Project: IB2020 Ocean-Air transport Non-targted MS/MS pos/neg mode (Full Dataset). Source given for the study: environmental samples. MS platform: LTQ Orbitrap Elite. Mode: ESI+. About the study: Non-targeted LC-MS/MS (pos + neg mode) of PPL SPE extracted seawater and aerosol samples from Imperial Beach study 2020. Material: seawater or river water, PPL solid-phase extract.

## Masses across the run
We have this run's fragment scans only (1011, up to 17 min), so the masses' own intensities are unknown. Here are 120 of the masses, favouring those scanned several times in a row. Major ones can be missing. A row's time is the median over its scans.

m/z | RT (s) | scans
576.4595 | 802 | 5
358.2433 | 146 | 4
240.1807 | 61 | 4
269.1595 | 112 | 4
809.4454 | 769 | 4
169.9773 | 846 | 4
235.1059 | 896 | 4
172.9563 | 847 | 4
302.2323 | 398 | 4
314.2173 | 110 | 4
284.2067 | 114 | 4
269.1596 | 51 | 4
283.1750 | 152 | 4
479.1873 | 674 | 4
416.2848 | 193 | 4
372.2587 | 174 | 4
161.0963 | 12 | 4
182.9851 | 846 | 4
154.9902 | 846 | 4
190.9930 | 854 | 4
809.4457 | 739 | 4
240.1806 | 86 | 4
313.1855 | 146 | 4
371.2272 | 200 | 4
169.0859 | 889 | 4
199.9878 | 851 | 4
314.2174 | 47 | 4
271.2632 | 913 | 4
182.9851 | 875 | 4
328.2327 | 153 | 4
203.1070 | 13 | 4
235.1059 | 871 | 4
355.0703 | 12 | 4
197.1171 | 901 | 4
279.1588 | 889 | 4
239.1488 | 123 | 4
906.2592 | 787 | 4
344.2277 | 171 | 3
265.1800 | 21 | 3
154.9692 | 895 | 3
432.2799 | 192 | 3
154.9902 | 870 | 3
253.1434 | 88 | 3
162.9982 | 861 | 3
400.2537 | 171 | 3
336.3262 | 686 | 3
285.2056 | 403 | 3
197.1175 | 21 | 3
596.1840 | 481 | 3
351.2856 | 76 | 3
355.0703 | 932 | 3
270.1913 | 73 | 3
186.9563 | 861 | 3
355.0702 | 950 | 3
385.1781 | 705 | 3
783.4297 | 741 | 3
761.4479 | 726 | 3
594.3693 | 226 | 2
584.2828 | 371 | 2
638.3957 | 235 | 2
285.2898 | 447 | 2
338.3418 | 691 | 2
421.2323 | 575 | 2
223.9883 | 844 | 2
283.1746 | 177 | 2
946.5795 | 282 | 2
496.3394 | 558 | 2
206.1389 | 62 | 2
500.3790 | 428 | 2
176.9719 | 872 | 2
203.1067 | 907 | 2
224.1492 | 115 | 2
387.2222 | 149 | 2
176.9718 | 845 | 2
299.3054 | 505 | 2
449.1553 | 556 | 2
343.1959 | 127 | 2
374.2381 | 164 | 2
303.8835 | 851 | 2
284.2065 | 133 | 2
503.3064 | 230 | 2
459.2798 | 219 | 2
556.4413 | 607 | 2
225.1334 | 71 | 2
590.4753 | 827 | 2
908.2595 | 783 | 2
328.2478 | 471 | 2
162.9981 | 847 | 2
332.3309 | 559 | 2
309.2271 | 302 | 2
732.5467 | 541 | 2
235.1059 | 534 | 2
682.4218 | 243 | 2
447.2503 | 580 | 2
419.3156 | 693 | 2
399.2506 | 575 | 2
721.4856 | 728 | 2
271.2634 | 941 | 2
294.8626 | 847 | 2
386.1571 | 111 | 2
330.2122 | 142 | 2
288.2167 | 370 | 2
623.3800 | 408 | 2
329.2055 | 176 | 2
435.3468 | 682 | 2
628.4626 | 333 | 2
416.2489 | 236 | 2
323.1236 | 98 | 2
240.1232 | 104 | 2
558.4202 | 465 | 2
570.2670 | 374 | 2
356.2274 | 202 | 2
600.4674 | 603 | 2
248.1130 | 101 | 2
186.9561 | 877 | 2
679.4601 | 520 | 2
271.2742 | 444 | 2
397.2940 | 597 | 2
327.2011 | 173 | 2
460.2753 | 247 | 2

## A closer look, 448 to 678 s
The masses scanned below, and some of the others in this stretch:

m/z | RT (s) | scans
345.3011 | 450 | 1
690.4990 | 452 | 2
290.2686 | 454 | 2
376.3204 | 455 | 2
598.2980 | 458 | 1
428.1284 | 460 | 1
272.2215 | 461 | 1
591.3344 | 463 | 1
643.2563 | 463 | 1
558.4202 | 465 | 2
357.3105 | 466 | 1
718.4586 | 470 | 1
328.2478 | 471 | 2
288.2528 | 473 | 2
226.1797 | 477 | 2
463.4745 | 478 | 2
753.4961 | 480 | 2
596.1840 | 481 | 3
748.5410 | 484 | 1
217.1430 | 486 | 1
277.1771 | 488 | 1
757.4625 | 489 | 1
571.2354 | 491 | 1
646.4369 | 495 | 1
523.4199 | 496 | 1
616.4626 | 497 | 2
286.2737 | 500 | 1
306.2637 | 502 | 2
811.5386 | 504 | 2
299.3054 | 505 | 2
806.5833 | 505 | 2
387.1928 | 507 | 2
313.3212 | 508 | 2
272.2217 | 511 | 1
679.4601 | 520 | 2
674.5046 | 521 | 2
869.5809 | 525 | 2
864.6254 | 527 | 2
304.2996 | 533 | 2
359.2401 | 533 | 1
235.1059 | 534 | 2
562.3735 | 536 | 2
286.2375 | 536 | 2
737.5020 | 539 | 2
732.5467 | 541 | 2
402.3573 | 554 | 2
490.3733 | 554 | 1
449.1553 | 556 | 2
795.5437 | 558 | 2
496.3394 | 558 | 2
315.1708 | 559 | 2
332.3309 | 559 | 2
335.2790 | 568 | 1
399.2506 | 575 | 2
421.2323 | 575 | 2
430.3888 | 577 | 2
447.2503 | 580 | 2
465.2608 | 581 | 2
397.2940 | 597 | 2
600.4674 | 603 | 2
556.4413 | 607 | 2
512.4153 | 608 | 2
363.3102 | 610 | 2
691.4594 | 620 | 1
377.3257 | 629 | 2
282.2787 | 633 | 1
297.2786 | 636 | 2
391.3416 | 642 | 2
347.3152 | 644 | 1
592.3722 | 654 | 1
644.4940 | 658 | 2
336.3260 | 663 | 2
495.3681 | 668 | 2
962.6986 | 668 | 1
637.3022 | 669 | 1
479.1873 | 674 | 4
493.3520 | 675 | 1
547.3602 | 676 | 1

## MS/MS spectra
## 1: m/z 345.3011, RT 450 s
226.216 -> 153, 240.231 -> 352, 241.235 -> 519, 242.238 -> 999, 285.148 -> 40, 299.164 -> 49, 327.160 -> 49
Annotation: Ion formula probably C19H39N2O3+. What was isolated is the M+2 isotope of that ion.

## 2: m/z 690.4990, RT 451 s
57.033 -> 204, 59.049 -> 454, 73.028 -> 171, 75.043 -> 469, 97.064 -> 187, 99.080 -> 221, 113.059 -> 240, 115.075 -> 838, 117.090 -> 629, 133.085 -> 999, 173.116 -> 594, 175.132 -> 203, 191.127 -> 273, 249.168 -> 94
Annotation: Likely formula C33H68O13 ([M+NH4]+, ion C33H72NO13+).
Peaks:
  249.168 = C12H25O5+
  191.127 = C9H19O4+
  175.132 = C9H19O3+
  173.116 = C9H17O3+
  133.085 = C6H13O3+
  117.090 = C6H13O2+
  115.075 = C6H11O2+
  113.059 = C6H9O2+
  99.080 = C6H11O+
  97.064 = C6H9O+
  75.043 = C3H7O2+
  73.028 = C3H5O2+
  59.049 = C3H7O+
  57.033 = C3H5O+

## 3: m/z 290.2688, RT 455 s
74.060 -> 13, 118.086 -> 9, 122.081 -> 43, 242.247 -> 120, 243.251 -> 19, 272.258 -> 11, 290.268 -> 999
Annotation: Likely formula C16H35NO3 ([M+H]+, ion C16H36NO3+).
Chance of each structure for C16H35NO3 [M+H]+:
  N,N-bis(2-hydroxyethyl)dodecan-1-amine oxide, CCCCCCCCCCCC[N+]([O-])(CCO)CCO, p=0.46
  other, p=0.54
Peaks:
  290.268 = C16H36NO3+ precursor
  272.258 = C16H34NO2+ (H2O lost)
  242.247 = C15H32NO+ (CH4O2 lost)
  122.081 = C4H12NO3+ (C12H24 lost)
  118.086 = C5H12NO2+ (C11H24O lost)
  74.060 = C3H8NO+

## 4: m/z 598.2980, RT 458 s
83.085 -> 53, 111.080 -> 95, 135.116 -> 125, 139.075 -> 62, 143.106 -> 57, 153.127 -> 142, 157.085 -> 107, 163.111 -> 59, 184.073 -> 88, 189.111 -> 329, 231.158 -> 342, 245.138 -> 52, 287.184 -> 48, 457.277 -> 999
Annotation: Precursor loses C2H8NO4P to 457.277. By mass alone: 163.111 C11H15O+, 153.127 C10H17O+, 143.106 C8H15O2+, 135.116 C10H15+, 111.080 C7H11O+, 83.085 C6H11+. Tentative formulas, best first: C26H49NO12P+ 0.33; C31H45NNaO9+ 0.09.

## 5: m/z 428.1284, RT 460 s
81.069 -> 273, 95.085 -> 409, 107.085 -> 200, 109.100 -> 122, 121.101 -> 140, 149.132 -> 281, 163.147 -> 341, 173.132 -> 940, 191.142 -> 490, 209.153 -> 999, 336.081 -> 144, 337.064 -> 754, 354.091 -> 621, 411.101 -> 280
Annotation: Precursor loses NH3 to 411.101, C3H9NO2 to 337.064. Tentative formulas, best first: C17H22N3O10+ 0.69. The first would be C17H21N3O10 as [M+H]+. Under C17H22N3O10+: fragments: 411.101 C17H19N2O10+, 354.091 C14H16N3O8+, 337.064 C14H13N2O8+, 336.081 C14H14N3O7+, 191.142 C13H19O+, 173.132 C13H17+, 163.147 C12H19+, 149.132 C11H17+, 121.101 C9H13+, 109.100 C8H13+, 107.085 C8H11+, 95.085 C7H11+, 81.069 C6H9+.

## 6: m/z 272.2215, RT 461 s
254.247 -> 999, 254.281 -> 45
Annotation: Composition C15H30NO3+; not identified further. A better scan would help confirm this. Some main peaks are unassigned, so the spectrum may be mixed.

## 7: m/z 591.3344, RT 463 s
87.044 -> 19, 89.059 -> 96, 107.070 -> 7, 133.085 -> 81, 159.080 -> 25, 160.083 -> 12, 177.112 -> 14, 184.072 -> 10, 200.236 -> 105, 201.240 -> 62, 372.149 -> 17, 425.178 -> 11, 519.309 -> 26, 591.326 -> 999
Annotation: By mass alone: 133.085 C6H13O3+, 107.070 C4H11O3+, 89.059 C4H9O2+, 87.044 C4H7O2+. Often a marker: 133.085 (polyethylene glycol unit), 89.059 (polyethylene glycol unit); isomers are possible.

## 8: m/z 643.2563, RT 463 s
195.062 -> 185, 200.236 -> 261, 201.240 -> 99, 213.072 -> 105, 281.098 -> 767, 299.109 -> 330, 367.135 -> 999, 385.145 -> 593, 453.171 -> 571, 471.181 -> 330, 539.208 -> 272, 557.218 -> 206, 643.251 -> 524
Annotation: Likely CC(O)CC(=O)OC(C)CC(=O)OC(C)CC(=O)OC(C)CC(=O)OC(C)CC(=O)OC(C)CC(=O)OC(C)CC(=O)O (C28H44O15, [M+Na]+).
Chance of each structure for C28H44O15 [M+Na]+:
  CC(O)CC(=O)OC(C)CC(=O)OC(C)CC(=O)OC(C)CC(=O)OC(C)CC(=O)OC(C)CC(=O)OC(C)CC(=O)O, p=0.79
  other, p=0.21
Peaks:
  643.251 = C28H44NaO15+ precursor
  557.218 = C24H38NaO13+ (C4H6O2 lost)
  539.208 = C24H36NaO12+ (C4H8O3 lost)
  471.181 = C20H32NaO11+ (C8H12O4 lost)
  453.171 = C20H30NaO10+ (C8H14O5 lost)
  385.145 = C16H26NaO9+
  367.135 = C16H24NaO8+
  299.109 = C12H20NaO7+
  281.098 = C12H18NaO6+
  213.072 = C8H14NaO5+
  195.062 = C8H12NaO4+

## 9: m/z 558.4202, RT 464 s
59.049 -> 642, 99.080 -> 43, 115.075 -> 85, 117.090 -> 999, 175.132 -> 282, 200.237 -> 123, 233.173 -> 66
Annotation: [M+NH4]+ of C27H56O10: PPG (9), CC(O)COC(C)COC(C)COC(C)COC(C)COC(C)COC(C)COC(C)COC(C)CO.
Chance of each structure for C27H56O10 [M+NH4]+:
  PPG (9), CC(O)COC(C)COC(C)COC(C)COC(C)COC(C)COC(C)COC(C)COC(C)CO, p=0.95
  other, p=0.05
Peaks:
  233.173 = C12H25O4+
  200.237 = C13H30N+
  175.132 = C9H19O3+
  117.090 = C6H13O2+
  115.075 = C6H11O2+
  99.080 = C6H11O+
  59.049 = C3H7O+

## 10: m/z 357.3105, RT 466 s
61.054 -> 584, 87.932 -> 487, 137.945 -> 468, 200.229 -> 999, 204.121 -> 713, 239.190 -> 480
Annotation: Composition C20H41N2O3+; not identified further. A better scan would help confirm this.

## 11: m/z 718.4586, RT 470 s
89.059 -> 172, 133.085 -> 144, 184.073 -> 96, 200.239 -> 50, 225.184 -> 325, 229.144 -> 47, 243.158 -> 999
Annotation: Likely formula C33H64O15 ([M+NH4]+, ion C33H68NO15+).
Peaks:
  243.158 = C13H23O4+
  225.184 = C14H25O2+
  133.085 = C6H13O3+
  89.059 = C4H9O2+

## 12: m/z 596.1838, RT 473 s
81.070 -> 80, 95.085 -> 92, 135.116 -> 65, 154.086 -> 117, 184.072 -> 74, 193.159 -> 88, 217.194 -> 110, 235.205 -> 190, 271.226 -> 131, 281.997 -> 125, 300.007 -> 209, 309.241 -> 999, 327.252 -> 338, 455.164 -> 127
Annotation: Precursor loses C2H8NO4P to 455.164. By mass alone: 154.086 C8H12NO2+, 135.116 C10H15+, 95.085 C7H11+, 81.070 C6H9+.

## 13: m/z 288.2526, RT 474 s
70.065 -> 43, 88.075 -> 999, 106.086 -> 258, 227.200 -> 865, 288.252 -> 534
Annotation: Tentatively Lauryl diethanolamide, CCCCCCCCCCCC(=O)N(CCO)CCO or a related isomer (C16H33NO3, [M+H]+).
Peaks:
  288.252 = C16H34NO3+ precursor
  227.200 = C14H27O2+ (C2H7NO lost)
  106.086 = C4H12NO2+ (C12H22O lost)
  88.075 = C4H10NO+
  70.065 = C4H8N+

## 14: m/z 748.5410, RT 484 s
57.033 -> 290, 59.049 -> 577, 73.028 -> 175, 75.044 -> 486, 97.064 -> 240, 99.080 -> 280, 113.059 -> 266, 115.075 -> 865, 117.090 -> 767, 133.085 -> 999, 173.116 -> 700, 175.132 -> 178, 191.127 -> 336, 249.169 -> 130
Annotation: Likely formula C36H74O14 ([M+NH4]+, ion C36H78NO14+).
Chance of each structure for C36H74O14 [M+NH4]+:
  CC(O)COC(C)COC(C)COC(C)COC(C)COC(C)COC(C)COC(C)COC(C)COC(C)COC(C)COCC(O)CO (in silico), p=0.04
  OCCCOCCCOCCCOCCCOCC(COCCCOCCCOCCCOCCCO)OCCCOCCCOCCCO, p=0.03
  CC(O)COC(C)COC(C)COC(C)COC(C)COC(C)COC(C)COC(C)COC(C)COC(C)COC(C)COC(CO)CO (in silico), p=0.03
  other, p=0.90
Peaks:
  249.169 = C12H25O5+
  191.127 = C9H19O4+
  175.132 = C9H19O3+
  173.116 = C9H17O3+
  133.085 = C6H13O3+
  117.090 = C6H13O2+
  115.075 = C6H11O2+
  113.059 = C6H9O2+
  99.080 = C6H11O+
  97.064 = C6H9O+
  75.044 = C3H7O2+
  73.028 = C3H5O2+
  59.049 = C3H7O+
  57.033 = C3H5O+

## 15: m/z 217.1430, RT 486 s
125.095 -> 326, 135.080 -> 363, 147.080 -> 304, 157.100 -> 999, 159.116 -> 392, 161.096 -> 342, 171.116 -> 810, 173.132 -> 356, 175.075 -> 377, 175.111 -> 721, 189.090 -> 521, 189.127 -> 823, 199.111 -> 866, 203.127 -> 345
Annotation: Composition C11H21O4+; not identified further. A better scan would help confirm this.

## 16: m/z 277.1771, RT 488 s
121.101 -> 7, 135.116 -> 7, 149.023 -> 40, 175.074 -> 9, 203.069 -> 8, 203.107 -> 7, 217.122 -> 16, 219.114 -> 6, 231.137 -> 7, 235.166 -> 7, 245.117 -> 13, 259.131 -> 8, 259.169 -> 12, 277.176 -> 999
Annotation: Composition C15H26NaO3+; not identified further. Another ion of the same compound would help confirm this.

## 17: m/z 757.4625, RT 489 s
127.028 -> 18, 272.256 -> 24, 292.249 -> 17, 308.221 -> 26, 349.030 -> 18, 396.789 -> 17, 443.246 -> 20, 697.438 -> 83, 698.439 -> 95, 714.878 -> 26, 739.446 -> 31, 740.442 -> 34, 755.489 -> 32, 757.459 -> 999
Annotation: Ion formula probably C42H65N2O10+. A better scan would help confirm this.

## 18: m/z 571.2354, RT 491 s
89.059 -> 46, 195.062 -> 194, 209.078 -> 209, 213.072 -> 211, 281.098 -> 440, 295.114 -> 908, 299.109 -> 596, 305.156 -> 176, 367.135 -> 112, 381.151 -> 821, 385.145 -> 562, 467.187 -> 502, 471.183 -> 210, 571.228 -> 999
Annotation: Tentative formulas, best first: C25H40NaO13+ 0.57. The first would be C25H40O13 as [M+Na]+. Under C25H40NaO13+: peaks explained: 467.187 C21H32NaO10+, 385.145 C16H26NaO9+, 381.151 C17H26NaO8+, 367.135 C16H24NaO8+, 305.156 C12H26NaO7+, 299.109 C12H20NaO7+, 295.114 C13H20NaO6+, 281.098 C12H18NaO6+, 213.072 C8H14NaO5+, 209.078 C9H14NaO4+, 195.062 C8H12NaO4+, 89.059 C4H9O2+.

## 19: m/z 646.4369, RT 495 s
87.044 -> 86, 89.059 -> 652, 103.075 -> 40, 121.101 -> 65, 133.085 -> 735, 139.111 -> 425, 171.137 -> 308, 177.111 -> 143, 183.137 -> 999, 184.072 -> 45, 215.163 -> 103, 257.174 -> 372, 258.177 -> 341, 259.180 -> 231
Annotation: Tentatively CCCCCCCC(=O)OCCOCCOCCOCCOCCOCCOCCOCCOCCOCCOCCO (C30H60O13, [M+NH4]+). Class: Fatty Acyls. A better scan would help confirm this.
Chance of each structure for C30H60O13 [M+NH4]+:
  CCCCCCCC(=O)OCCOCCOCCOCCOCCOCCOCCOCCOCCOCCOCCO, p=0.67
  CCCCC(CC)C(=O)OCCOCCOCCOCCOCCOCCOCCOCCOCCOCCOCCO, p=0.07
  other, p=0.26
Peaks:
  257.174 = C14H25O4+
  215.163 = C12H23O3+
  183.137 = C11H19O2+
  177.111 = C8H17O4+
  171.137 = C10H19O2+
  139.111 = C9H15O+
  133.085 = C6H13O3+
  121.101 = C9H13+
  103.075 = C5H11O2+
  89.059 = C4H9O2+
  87.044 = C4H7O2+

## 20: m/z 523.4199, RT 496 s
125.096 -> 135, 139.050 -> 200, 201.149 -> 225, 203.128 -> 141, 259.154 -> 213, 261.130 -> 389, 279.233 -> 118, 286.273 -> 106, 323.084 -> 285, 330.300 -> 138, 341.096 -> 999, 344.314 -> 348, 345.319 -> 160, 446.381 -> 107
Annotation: By mass alone: 139.050 C6H7N2O2+.

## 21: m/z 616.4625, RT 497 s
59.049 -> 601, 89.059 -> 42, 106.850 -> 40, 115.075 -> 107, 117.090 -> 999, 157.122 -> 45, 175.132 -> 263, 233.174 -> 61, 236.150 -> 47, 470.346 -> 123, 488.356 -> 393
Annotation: Likely PPG (10), CC(O)COC(C)COC(C)COC(C)COC(C)COC(C)COC(C)COC(C)COC(C)COC(C)CO (C30H62O11, [M+NH4]+).
Chance of each structure for C30H62O11 [M+NH4]+:
  PPG (10), CC(O)COC(C)COC(C)COC(C)COC(C)COC(C)COC(C)COC(C)COC(C)COC(C)CO, p=0.86
  CC(O)COC(C)COC(C)COC(C)COC(C)COCC(C)OCC(C)OCC(C)OCC(C)OCC(C)O, p=0.04
  other, p=0.10
Peaks:
  233.174 = C12H25O4+
  175.132 = C9H19O3+
  157.122 = C9H17O2+
  117.090 = C6H13O2+
  115.075 = C6H11O2+
  89.059 = C4H9O2+ from *COC(C)CO
  59.049 = C3H7O+

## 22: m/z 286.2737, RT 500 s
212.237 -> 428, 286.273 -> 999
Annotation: Likely formula C17H35NO2 ([M+H]+, ion C17H36NO2+).
Peaks:
  286.273 = C17H36NO2+ precursor
  212.237 = C14H30N+ (C3H6O2 lost)

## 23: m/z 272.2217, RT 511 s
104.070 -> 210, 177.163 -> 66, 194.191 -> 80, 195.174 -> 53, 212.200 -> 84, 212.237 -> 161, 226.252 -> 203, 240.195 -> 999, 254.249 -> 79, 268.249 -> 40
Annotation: Likely formula C15H29NO3 ([M+H]+, ion C15H30NO3+).
Peaks:
  240.195 = C14H26NO2+ (CH4O lost)
  212.200 = C13H26NO+ (C2H4O2 lost)
  195.174 = C13H23O+ (C2H7NO2 lost)
  177.163 = C13H21+
  104.070 = C4H10NO2+ (C11H20O lost)

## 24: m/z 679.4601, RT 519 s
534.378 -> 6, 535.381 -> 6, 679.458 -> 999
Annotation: Likely PPG (11), CC(O)COC(C)COC(C)COC(C)COC(C)COC(C)COC(C)COC(C)COC(C)COC(C)COC(C)CO (C33H68O12, [M+Na]+). Another ion of the same compound would help confirm this.
Peaks:
  679.458 = C33H68NaO12+ precursor
  535.381 = C28H55O9+

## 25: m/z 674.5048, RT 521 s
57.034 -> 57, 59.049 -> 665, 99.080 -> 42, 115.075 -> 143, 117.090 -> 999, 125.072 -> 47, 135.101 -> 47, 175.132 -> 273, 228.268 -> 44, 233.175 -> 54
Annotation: Comes out with scan 24, and the two masses fit one molecule, C33H68O12, as [M+Na]+ there and [M+NH4]+ here. [M+NH4]+ of C33H68O12: PPG (11), CC(O)COC(C)COC(C)COC(C)COC(C)COC(C)COC(C)COC(C)COC(C)COC(C)COC(C)CO.
Chance of each structure for C33H68O12 [M+NH4]+:
  PPG (11), CC(O)COC(C)COC(C)COC(C)COC(C)COC(C)COC(C)COC(C)COC(C)COC(C)COC(C)CO, p=0.92
  other, p=0.08
Peaks:
  228.268 = C15H34N+
  175.132 = C9H19O3+
  135.101 = C6H15O3+
  117.090 = C6H13O2+
  115.075 = C6H11O2+
  99.080 = C6H11O+
  59.049 = C3H7O+
  57.034 = C3H5O+

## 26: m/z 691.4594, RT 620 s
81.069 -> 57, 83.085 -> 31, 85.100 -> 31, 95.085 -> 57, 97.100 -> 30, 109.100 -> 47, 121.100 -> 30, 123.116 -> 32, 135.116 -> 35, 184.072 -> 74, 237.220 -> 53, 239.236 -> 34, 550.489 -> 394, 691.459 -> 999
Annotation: Ion formula probably C34H68NaO12+. Another ion of the same compound would help confirm this.

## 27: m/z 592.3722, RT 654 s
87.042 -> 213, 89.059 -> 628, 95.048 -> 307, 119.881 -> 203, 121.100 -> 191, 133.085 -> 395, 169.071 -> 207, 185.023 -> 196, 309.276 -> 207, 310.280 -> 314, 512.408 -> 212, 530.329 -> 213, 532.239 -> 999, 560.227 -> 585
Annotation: Ion formula probably C26H58NO11S+. A better scan would help confirm this.

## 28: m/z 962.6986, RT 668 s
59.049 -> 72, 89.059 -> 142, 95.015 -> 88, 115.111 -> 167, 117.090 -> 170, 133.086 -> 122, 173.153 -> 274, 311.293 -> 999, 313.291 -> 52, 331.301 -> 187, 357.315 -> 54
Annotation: Ion formula probably C48H100NO17+.
Chance of each structure for C48H96O17 [M+NH4]+:
  CCCCCCCCCCCCCCCCCC(=O)OCCOCCOCCOCCOCCOCCOCCOCCOCCOCCOCCOCCOCCOCCOCCO (in silico), p=0.19
  other, p=0.81
Peaks:
  311.293 = C20H39O2+
  173.153 = C10H21O2+
  133.086 = C6H13O3+
  117.090 = C6H13O2+
  115.111 = C7H15O+
  89.059 = C4H9O2+
  59.049 = C3H7O+

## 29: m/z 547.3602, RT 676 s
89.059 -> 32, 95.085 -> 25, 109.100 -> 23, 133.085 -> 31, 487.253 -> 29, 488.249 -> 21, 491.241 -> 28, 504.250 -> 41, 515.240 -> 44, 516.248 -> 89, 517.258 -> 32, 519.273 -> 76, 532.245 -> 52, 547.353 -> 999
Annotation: Ion formula probably C27H56KO8+. Another ion of the same compound would help confirm this.

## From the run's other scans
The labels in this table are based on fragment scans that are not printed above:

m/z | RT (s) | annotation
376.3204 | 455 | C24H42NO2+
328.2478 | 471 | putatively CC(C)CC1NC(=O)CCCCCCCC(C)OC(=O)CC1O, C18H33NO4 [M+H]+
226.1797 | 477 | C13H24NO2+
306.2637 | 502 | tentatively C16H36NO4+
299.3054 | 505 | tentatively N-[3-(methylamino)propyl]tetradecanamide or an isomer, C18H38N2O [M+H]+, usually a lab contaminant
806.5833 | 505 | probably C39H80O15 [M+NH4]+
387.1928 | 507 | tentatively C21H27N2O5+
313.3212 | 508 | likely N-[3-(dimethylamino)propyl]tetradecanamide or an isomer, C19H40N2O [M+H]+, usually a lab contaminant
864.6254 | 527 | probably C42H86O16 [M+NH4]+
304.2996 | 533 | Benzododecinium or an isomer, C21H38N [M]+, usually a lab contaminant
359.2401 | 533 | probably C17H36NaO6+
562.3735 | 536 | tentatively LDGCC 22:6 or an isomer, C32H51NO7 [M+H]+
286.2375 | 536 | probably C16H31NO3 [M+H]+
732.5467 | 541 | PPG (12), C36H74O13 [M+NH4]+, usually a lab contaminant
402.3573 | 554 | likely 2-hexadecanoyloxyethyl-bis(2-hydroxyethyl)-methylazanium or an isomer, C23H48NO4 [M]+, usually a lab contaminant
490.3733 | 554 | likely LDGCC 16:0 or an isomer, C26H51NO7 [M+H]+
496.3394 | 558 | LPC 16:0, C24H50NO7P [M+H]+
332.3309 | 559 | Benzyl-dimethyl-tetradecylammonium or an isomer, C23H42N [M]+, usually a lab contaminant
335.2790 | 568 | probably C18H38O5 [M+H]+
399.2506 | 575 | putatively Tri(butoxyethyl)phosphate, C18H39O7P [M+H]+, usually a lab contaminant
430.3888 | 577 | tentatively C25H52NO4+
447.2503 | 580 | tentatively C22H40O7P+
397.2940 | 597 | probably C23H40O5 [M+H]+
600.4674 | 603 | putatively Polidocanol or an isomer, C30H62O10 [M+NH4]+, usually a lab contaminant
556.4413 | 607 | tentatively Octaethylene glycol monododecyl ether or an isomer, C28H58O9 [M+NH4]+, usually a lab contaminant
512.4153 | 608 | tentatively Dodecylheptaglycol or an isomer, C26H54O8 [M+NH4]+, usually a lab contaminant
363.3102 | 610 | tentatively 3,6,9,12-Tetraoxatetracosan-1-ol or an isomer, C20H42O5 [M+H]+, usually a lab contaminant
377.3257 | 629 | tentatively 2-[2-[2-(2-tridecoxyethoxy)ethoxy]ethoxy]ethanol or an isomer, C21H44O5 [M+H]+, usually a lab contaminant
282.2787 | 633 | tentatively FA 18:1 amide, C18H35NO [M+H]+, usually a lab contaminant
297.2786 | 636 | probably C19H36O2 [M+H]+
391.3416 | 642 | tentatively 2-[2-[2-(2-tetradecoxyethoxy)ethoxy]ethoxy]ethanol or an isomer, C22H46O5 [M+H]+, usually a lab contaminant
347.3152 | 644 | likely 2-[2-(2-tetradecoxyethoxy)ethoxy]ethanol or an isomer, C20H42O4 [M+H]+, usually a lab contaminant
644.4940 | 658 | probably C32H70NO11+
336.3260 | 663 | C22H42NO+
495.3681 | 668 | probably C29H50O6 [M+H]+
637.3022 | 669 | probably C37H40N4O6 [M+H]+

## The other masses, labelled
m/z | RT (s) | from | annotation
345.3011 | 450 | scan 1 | perhaps an isotope peak of C19H39N2O3+
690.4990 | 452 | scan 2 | probably C33H68O13 [M+NH4]+
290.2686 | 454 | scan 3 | probably C16H35NO3 [M+H]+
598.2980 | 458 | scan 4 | not assigned
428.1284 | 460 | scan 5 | not assigned
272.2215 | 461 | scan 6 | probably C15H30NO3+ (the spectrum may be mixed)
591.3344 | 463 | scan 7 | not assigned
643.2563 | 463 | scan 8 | likely CC(O)CC(=O)OC(C)CC(=O)OC(C)CC(=O)OC(C)CC(=O)OC(C)CC(=O)OC(C)CC(=O)OC(C)CC(=O)O, C28H44O15 [M+Na]+, usually a lab contaminant
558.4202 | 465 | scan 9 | PPG (9), C27H56O10 [M+NH4]+, usually a lab contaminant
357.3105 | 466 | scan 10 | probably C20H41N2O3+
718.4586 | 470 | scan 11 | probably C33H64O15 [M+NH4]+
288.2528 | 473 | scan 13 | tentatively Lauryl diethanolamide or an isomer, C16H33NO3 [M+H]+, usually a lab contaminant
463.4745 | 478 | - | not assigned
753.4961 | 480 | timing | probably [M+Na]+ of the molecule that gives 748.5410 (C36H74O14)
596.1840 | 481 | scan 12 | not assigned
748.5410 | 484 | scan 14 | probably C36H74O14 [M+NH4]+
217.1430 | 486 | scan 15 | probably C11H21O4+
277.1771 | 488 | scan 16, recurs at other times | probably C15H26NaO3+ (perhaps background, or a peak's tail)
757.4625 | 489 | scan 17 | tentatively C42H65N2O10+
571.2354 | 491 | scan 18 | not assigned
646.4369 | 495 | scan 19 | tentatively CCCCCCCC(=O)OCCOCCOCCOCCOCCOCCOCCOCCOCCOCCOCCO, C30H60O13 [M+NH4]+, usually a lab contaminant
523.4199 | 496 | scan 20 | not assigned
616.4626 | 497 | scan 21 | likely PPG (10), C30H62O11 [M+NH4]+, usually a lab contaminant
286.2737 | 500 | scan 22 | probably C17H35NO2 [M+H]+
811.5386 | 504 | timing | probably [M+Na]+ of the molecule that gives 806.5833 (C39H80O15)
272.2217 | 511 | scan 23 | probably C15H29NO3 [M+H]+
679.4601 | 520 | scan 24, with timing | probably [M+Na]+ of the molecule that gives 674.5046 (PPG (11)), usually a lab contaminant
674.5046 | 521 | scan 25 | PPG (11), C33H68O12 [M+NH4]+, usually a lab contaminant
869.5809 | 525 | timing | probably [M+Na]+ of the molecule that gives 864.6254 (C42H86O16)
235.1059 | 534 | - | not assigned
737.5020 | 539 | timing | probably [M+Na]+ of the molecule that gives 732.5467 (PPG (12)), usually a lab contaminant
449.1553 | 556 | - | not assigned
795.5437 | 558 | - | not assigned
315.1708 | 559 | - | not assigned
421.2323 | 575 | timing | probably [M+Na]+ of the molecule that gives 399.2506 (putatively Tri(butoxyethyl)phosphate), usually a lab contaminant
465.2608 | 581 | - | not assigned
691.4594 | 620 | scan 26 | tentatively C34H68NaO12+
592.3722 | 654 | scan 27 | tentatively C26H58NO11S+
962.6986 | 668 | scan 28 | tentatively C48H100NO17+
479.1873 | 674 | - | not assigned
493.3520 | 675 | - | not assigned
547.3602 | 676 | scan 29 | tentatively C27H56KO8+

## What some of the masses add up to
- At 484 s, 2 masses probably come from one molecule, C36H74O14: 748.5410 [M+NH4]+ and 753.4961 [M+Na]+.
- At 505 s, 2 masses probably come from one molecule, C39H80O15: 806.5833 [M+NH4]+ and 811.5386 [M+Na]+.
- At 521 s, 2 masses probably come from one molecule, PPG (11) (C33H68O12), usually a lab contaminant: 674.5046 [M+NH4]+ and 679.4601 [M+Na]+.
- At 527 s, 2 masses probably come from one molecule, C42H86O16: 864.6254 [M+NH4]+ and 869.5809 [M+Na]+.
- At 541 s, 2 masses probably come from one molecule, PPG (12) (C36H74O13), usually a lab contaminant: 732.5467 [M+NH4]+ and 737.5020 [M+Na]+.
- At 575 s, 2 masses probably come from one molecule, putatively Tri(butoxyethyl)phosphate (C18H39O7P), usually a lab contaminant: 399.2506 [M+H]+ and 421.2323 [M+Na]+.